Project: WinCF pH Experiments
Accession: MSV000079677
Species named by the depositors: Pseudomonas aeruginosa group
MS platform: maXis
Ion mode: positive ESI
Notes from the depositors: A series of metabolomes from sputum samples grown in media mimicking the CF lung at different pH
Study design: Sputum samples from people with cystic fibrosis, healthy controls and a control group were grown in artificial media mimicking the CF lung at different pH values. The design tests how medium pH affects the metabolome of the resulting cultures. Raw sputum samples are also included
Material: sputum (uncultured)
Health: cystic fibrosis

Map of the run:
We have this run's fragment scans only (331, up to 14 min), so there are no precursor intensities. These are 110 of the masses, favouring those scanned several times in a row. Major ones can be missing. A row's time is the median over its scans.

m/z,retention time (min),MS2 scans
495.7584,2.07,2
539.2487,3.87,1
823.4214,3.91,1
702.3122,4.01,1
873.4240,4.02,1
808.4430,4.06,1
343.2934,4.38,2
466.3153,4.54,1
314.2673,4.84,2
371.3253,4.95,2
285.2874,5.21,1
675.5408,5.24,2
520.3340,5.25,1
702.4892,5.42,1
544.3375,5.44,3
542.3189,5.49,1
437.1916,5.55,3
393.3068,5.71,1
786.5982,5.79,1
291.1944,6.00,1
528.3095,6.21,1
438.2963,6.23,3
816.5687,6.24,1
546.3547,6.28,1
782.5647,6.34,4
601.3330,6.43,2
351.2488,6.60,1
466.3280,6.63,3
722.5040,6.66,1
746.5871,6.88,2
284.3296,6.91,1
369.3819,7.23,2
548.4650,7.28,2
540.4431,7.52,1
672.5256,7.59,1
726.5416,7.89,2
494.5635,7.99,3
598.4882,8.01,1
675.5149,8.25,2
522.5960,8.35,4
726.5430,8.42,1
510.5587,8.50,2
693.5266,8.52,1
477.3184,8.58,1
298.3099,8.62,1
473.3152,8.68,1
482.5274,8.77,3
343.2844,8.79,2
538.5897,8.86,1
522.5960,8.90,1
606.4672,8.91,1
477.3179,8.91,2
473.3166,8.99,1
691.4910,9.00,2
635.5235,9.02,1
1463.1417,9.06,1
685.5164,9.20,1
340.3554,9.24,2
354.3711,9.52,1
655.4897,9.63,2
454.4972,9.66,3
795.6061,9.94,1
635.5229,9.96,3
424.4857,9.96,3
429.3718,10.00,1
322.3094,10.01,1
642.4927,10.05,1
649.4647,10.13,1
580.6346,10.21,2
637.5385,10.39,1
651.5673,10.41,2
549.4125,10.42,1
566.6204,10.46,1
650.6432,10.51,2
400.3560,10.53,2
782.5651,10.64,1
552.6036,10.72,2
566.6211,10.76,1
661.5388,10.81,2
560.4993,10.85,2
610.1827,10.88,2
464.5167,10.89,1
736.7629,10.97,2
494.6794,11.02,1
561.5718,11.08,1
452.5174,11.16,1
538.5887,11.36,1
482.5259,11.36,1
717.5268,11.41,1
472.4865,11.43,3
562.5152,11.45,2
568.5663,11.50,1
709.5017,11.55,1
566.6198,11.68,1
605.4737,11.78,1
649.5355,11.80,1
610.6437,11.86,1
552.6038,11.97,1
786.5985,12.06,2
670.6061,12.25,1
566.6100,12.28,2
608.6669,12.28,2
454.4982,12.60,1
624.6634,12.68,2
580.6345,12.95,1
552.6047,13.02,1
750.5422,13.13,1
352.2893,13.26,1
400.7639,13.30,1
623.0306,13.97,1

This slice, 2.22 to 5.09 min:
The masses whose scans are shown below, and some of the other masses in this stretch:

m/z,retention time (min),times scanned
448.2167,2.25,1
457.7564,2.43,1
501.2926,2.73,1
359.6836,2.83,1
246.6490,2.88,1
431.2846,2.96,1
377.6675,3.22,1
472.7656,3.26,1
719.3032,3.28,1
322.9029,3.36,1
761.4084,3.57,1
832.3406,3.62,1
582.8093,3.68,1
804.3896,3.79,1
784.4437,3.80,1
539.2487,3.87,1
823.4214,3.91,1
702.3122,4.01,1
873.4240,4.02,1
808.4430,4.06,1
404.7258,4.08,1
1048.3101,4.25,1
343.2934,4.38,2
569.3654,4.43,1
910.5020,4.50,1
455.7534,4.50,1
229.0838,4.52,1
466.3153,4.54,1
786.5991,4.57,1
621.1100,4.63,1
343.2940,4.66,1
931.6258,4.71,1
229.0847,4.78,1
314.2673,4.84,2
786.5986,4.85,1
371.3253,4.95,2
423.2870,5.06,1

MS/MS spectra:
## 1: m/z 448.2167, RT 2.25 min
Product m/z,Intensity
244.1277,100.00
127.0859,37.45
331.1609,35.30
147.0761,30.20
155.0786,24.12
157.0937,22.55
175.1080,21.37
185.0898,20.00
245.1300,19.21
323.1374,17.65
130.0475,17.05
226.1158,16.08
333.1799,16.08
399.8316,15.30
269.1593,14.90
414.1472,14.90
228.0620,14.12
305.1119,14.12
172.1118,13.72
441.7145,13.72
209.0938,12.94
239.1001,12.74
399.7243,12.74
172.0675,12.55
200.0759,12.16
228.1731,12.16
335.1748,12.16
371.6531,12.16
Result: Small ions: 172.1118 C12H14N+, 147.0761 C5H11N2O3+. No confident formula. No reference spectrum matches.

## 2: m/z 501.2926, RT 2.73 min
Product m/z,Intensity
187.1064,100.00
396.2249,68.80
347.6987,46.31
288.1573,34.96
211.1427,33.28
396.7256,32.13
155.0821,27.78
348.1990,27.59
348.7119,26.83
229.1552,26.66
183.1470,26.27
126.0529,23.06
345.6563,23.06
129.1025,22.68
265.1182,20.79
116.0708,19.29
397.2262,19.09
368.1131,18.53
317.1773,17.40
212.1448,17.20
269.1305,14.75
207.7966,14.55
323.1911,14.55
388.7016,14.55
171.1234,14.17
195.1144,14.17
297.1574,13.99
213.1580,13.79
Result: Small ions: 171.1234 C7H15N4O+, 129.1025 C6H13N2O+, 116.0708 C5H10NO2+. No confident formula. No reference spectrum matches.

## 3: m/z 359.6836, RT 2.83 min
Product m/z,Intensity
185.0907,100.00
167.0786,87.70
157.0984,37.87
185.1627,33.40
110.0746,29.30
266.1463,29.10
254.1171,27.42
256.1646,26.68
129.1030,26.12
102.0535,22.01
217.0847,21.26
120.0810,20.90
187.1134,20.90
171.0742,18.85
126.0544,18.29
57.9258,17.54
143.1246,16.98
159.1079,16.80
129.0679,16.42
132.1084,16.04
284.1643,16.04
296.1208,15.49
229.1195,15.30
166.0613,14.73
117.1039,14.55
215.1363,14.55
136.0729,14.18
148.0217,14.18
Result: Small ions: 129.1030 C6H13N2O+, 120.0810 C8H10N+. Commonly read as 120.0810 (phenylalanine immonium), though other structures fit. No confident formula. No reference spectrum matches.

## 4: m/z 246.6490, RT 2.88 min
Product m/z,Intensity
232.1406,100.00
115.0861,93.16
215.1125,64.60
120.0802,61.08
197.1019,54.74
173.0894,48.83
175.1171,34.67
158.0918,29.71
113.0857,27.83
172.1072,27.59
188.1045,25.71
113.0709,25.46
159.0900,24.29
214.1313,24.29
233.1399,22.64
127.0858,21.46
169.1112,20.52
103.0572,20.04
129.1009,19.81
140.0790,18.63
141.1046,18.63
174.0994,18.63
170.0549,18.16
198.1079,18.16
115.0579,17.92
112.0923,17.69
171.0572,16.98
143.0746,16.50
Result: No confident formula. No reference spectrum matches.

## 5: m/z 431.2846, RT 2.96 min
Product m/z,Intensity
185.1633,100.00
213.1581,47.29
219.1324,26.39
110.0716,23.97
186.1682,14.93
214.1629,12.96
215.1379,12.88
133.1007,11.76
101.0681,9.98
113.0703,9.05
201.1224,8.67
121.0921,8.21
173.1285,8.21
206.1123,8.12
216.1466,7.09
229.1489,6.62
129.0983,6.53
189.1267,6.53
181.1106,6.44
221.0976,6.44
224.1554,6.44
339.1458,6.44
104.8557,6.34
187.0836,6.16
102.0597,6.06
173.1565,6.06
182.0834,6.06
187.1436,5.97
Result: Small ions: 133.1007 C10H13+, 113.0703 C5H9N2O+. No confident formula. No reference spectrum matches.

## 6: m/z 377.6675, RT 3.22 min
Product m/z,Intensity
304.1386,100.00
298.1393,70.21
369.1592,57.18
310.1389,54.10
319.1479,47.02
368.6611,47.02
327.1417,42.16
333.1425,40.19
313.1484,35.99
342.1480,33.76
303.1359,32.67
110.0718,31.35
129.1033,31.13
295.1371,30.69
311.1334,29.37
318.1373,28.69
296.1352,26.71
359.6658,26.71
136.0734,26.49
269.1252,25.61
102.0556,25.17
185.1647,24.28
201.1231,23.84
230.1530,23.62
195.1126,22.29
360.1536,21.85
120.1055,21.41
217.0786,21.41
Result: Small ions: 102.0556 C4H8NO2+. No confident formula. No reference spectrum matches.

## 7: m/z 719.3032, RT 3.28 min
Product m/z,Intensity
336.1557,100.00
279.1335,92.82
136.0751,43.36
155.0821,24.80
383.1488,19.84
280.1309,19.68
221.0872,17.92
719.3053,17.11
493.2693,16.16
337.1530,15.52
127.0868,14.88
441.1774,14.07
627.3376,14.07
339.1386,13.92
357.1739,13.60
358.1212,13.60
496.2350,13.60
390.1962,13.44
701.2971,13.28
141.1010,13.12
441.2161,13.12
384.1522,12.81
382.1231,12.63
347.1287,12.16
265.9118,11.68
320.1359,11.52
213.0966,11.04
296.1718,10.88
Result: Small ions: 127.0868 C6H11N2O+. Ranked ion formulas (unconfirmed): C37H47N6O5S2+ 0.23. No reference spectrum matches.

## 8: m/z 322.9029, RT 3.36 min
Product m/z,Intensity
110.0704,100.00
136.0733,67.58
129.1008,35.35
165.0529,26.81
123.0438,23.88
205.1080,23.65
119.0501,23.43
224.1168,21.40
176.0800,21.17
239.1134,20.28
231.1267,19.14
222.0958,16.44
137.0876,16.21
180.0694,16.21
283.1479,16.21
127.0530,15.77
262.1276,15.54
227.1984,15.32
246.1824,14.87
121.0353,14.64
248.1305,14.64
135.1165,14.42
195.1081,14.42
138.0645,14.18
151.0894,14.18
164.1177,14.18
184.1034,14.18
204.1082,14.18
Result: Small ions: 110.0704 C5H8N3+. Commonly read as 110.0704 (histidine immonium), though other structures fit. No confident formula. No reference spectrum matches.

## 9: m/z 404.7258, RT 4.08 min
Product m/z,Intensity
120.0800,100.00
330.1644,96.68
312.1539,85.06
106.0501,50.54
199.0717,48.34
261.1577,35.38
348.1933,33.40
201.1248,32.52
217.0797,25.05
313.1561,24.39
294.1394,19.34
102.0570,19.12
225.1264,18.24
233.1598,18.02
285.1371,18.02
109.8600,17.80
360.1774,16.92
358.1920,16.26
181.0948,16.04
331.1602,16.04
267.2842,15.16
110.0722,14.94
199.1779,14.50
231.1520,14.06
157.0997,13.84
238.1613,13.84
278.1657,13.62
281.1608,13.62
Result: Small ions: 120.0800 C8H10N+, 106.0501 C3H8NO3+. Commonly read as 120.0800 (phenylalanine immonium), though other structures fit. No confident formula. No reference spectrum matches.

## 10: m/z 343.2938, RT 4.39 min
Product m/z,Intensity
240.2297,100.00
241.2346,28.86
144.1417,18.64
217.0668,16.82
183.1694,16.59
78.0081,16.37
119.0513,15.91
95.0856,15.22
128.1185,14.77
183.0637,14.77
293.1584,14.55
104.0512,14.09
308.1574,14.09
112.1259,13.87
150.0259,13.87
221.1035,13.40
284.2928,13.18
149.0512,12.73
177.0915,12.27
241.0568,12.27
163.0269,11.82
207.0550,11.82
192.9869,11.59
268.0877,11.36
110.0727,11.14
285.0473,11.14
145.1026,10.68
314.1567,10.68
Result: Best ion formula, uncertain: C19H39N2O3+. Some main peaks are unassigned, so the spectrum may be mixed.

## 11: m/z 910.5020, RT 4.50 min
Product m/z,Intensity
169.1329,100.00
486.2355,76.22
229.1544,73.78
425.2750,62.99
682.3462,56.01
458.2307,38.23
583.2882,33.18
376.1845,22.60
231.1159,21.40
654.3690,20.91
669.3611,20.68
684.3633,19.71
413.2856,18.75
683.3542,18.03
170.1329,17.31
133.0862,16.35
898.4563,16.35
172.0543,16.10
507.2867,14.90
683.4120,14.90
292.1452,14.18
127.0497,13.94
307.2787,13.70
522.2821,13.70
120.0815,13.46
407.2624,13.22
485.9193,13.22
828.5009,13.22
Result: Small ions: 133.0862 C6H13O3+, 127.0497 C5H7N2O2+, 120.0815 C8H10N+. Commonly read as 133.0862 (polyethylene glycol unit), though other structures fit. No confident formula. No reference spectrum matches.

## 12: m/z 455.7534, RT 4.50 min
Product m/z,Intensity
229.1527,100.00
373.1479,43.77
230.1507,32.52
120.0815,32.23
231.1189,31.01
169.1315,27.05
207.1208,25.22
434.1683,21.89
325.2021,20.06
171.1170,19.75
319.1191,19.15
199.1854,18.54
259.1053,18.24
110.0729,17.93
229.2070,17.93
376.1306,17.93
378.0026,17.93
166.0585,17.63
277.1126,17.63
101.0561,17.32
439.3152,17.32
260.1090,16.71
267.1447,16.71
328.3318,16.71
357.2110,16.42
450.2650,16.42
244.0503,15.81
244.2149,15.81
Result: Small ions: 171.1170 C13H15+, 120.0815 C8H10N+. Commonly read as 120.0815 (phenylalanine immonium), though other structures fit. No confident formula. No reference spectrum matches.

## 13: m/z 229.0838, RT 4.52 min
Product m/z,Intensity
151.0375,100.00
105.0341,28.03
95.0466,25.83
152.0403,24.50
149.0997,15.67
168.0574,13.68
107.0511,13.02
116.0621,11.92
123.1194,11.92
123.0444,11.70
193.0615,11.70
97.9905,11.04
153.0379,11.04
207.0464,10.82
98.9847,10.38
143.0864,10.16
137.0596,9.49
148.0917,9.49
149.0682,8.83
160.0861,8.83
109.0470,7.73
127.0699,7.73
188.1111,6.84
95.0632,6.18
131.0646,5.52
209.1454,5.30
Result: Likely formula C12H14O3 ([M+Na]+, ion C12H14NaO3+).

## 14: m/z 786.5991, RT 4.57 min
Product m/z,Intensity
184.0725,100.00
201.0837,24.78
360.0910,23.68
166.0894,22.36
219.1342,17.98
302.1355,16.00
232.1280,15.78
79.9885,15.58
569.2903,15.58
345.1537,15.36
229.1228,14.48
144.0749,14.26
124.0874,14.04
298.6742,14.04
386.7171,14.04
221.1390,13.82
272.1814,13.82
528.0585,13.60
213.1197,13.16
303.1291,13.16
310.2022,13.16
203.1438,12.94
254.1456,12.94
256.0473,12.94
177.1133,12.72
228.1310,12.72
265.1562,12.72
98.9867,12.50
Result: [M+H]+ of PC 36:2, C44H84NO8P (rule-based lipid annotation).
Peaks:
203.1438 C14H19O+
229.1228 C15H17O2+
265.1562 C12H26O4P+
302.1355 C10H25NO7P+
310.2022 C17H28NO4+

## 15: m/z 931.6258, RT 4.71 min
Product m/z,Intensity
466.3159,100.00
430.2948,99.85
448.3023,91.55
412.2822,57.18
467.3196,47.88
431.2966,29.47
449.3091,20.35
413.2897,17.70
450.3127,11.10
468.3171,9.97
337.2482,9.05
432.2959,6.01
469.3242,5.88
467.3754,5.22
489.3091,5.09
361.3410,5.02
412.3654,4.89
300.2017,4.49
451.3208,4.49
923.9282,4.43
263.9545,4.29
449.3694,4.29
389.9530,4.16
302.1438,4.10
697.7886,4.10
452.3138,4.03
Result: The ion is C52H87N2O12+. Confidence 1.00.
Peaks:
302.1438 C10H24NO9+
337.2482 C19H33N2O3+
361.3410 C20H45N2O3+
412.2822 C26H38NO3+
413.2897 C23H41O6+
430.2948 C26H40NO4+
432.2959 C22H42NO7+
449.3091 C23H45O8+
451.3208 C30H43O3+
452.3138 C29H42NO3+
466.3159 C26H44NO6+
468.3171 C22H46NO9+
489.3091 C31H41N2O3+

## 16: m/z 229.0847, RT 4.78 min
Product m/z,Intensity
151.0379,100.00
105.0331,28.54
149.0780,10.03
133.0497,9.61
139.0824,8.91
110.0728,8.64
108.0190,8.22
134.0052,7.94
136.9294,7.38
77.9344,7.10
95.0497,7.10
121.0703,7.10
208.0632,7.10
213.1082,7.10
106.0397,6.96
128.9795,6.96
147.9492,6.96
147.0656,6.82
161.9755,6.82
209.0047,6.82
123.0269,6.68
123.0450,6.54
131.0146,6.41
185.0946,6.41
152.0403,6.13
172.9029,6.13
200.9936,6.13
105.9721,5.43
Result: Best ion formula, uncertain: C14H13O3+. Confidence 0.73. Likely class: Benzene and substituted derivatives.
Ranked candidates for C14H12O3 [M+H]+:
oxybenzone, COc1ccc(C(=O)c2ccccc2)c(O)c1: 0.25
not listed: 0.75
Peaks:
95.0497 C6H7O+ (C8H6O2 lost)
105.0331 C7H5O+ (C7H8O2 lost)
123.0450 C7H7O2+ (C7H6O lost)
151.0379 C8H7O3+ (C6H6 lost)

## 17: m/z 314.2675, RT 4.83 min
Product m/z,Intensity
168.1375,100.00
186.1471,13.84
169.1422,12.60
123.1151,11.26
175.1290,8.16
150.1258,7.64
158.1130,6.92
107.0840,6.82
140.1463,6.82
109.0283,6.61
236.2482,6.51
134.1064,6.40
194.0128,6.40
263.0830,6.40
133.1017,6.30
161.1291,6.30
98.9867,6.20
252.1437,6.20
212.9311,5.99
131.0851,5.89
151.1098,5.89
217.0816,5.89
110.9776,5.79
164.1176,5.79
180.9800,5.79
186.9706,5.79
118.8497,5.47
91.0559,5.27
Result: Best ion formula, uncertain: C18H36NO3+. Confidence 0.69.
Peaks:
109.0283 C6H5O2+
131.0851 C10H11+
133.1017 C10H13+
168.1375 C10H18NO+ (C8H18O2 lost)

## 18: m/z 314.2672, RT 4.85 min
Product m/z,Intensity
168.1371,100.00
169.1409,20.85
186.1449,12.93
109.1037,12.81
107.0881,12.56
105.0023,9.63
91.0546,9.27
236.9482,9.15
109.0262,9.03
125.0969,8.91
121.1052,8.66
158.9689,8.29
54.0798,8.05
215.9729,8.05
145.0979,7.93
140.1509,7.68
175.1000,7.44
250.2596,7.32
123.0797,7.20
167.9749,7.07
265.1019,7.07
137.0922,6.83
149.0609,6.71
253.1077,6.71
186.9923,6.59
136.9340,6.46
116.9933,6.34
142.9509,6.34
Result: Small ions: 91.0546 C7H7+. No confident formula. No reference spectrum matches.

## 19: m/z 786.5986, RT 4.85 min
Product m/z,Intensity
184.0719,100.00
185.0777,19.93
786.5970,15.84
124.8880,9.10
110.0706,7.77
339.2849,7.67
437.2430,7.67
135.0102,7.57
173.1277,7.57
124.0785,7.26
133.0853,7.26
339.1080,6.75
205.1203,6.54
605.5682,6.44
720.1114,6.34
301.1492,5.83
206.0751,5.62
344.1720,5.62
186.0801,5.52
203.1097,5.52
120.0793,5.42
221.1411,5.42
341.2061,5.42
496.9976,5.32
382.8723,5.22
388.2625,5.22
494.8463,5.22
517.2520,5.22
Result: Level 3: PC 36:2 | C44H84NO8P | [M+H]+. Only the total of carbons and double bonds is known.
Peaks:
341.2061 C15H34O6P+
605.5682 C43H73O+
786.5970 precursor

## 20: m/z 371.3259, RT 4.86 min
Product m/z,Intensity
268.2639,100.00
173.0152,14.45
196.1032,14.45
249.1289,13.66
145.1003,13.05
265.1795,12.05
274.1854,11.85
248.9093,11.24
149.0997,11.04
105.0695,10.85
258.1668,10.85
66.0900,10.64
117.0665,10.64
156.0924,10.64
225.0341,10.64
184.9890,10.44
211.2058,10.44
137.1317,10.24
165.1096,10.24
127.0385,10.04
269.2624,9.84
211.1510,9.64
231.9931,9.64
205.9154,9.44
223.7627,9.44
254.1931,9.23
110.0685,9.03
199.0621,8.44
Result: Small ions: 145.1003 C11H13+, 137.1317 C10H17+, 105.0695 C8H9+. Ranked ion formulas (unconfirmed): C21H43N2O3+ 0.27. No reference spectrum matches.

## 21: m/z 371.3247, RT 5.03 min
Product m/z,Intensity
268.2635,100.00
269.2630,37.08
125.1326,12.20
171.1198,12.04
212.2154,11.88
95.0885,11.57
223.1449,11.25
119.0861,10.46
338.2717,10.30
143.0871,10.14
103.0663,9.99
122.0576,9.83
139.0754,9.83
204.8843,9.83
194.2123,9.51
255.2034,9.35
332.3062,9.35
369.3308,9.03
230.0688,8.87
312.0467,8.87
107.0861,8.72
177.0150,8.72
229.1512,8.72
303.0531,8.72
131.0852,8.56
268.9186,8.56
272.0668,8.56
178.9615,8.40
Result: Small ions: 131.0852 C10H11+, 125.1326 C9H17+, 119.0861 C9H11+, 107.0861 C8H11+. No confident formula. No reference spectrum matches.

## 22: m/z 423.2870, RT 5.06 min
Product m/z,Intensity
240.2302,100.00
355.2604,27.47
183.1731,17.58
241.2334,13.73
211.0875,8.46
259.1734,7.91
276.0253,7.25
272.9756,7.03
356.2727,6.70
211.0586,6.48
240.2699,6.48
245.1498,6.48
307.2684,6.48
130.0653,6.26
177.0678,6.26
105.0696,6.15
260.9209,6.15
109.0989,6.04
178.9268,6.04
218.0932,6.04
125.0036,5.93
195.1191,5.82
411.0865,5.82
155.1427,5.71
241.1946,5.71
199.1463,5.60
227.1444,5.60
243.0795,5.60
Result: Small ions: 130.0653 C9H8N+, 105.0696 C8H9+. No confident formula. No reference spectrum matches.

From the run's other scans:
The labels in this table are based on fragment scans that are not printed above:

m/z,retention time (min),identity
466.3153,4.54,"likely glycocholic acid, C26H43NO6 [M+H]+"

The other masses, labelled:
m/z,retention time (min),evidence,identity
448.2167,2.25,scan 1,not assigned
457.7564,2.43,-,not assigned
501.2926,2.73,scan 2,not assigned
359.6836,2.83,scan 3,not assigned
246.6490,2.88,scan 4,not assigned
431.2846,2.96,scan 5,not assigned
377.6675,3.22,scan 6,not assigned
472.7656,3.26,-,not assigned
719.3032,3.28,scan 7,not assigned
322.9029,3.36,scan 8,not assigned
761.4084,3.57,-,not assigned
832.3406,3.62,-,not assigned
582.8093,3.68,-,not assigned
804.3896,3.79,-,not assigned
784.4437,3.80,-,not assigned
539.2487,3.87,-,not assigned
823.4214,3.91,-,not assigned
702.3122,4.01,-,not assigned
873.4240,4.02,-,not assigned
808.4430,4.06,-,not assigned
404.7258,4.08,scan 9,not assigned
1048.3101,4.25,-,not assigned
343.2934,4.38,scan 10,tentatively C19H39N2O3+ (the spectrum may be mixed)
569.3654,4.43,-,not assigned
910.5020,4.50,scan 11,not assigned
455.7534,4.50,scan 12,not assigned
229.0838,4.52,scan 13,probably C12H14O3 [M+Na]+
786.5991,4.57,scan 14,"PC 36:2, C44H84NO8P [M+H]+"
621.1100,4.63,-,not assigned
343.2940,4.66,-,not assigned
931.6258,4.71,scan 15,C52H87N2O12+
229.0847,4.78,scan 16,tentatively C14H13O3+
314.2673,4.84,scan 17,tentatively C18H36NO3+
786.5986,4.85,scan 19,"PC 36:2, C44H84NO8P [M+H]+"
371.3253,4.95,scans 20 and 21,not assigned
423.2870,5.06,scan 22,not assigned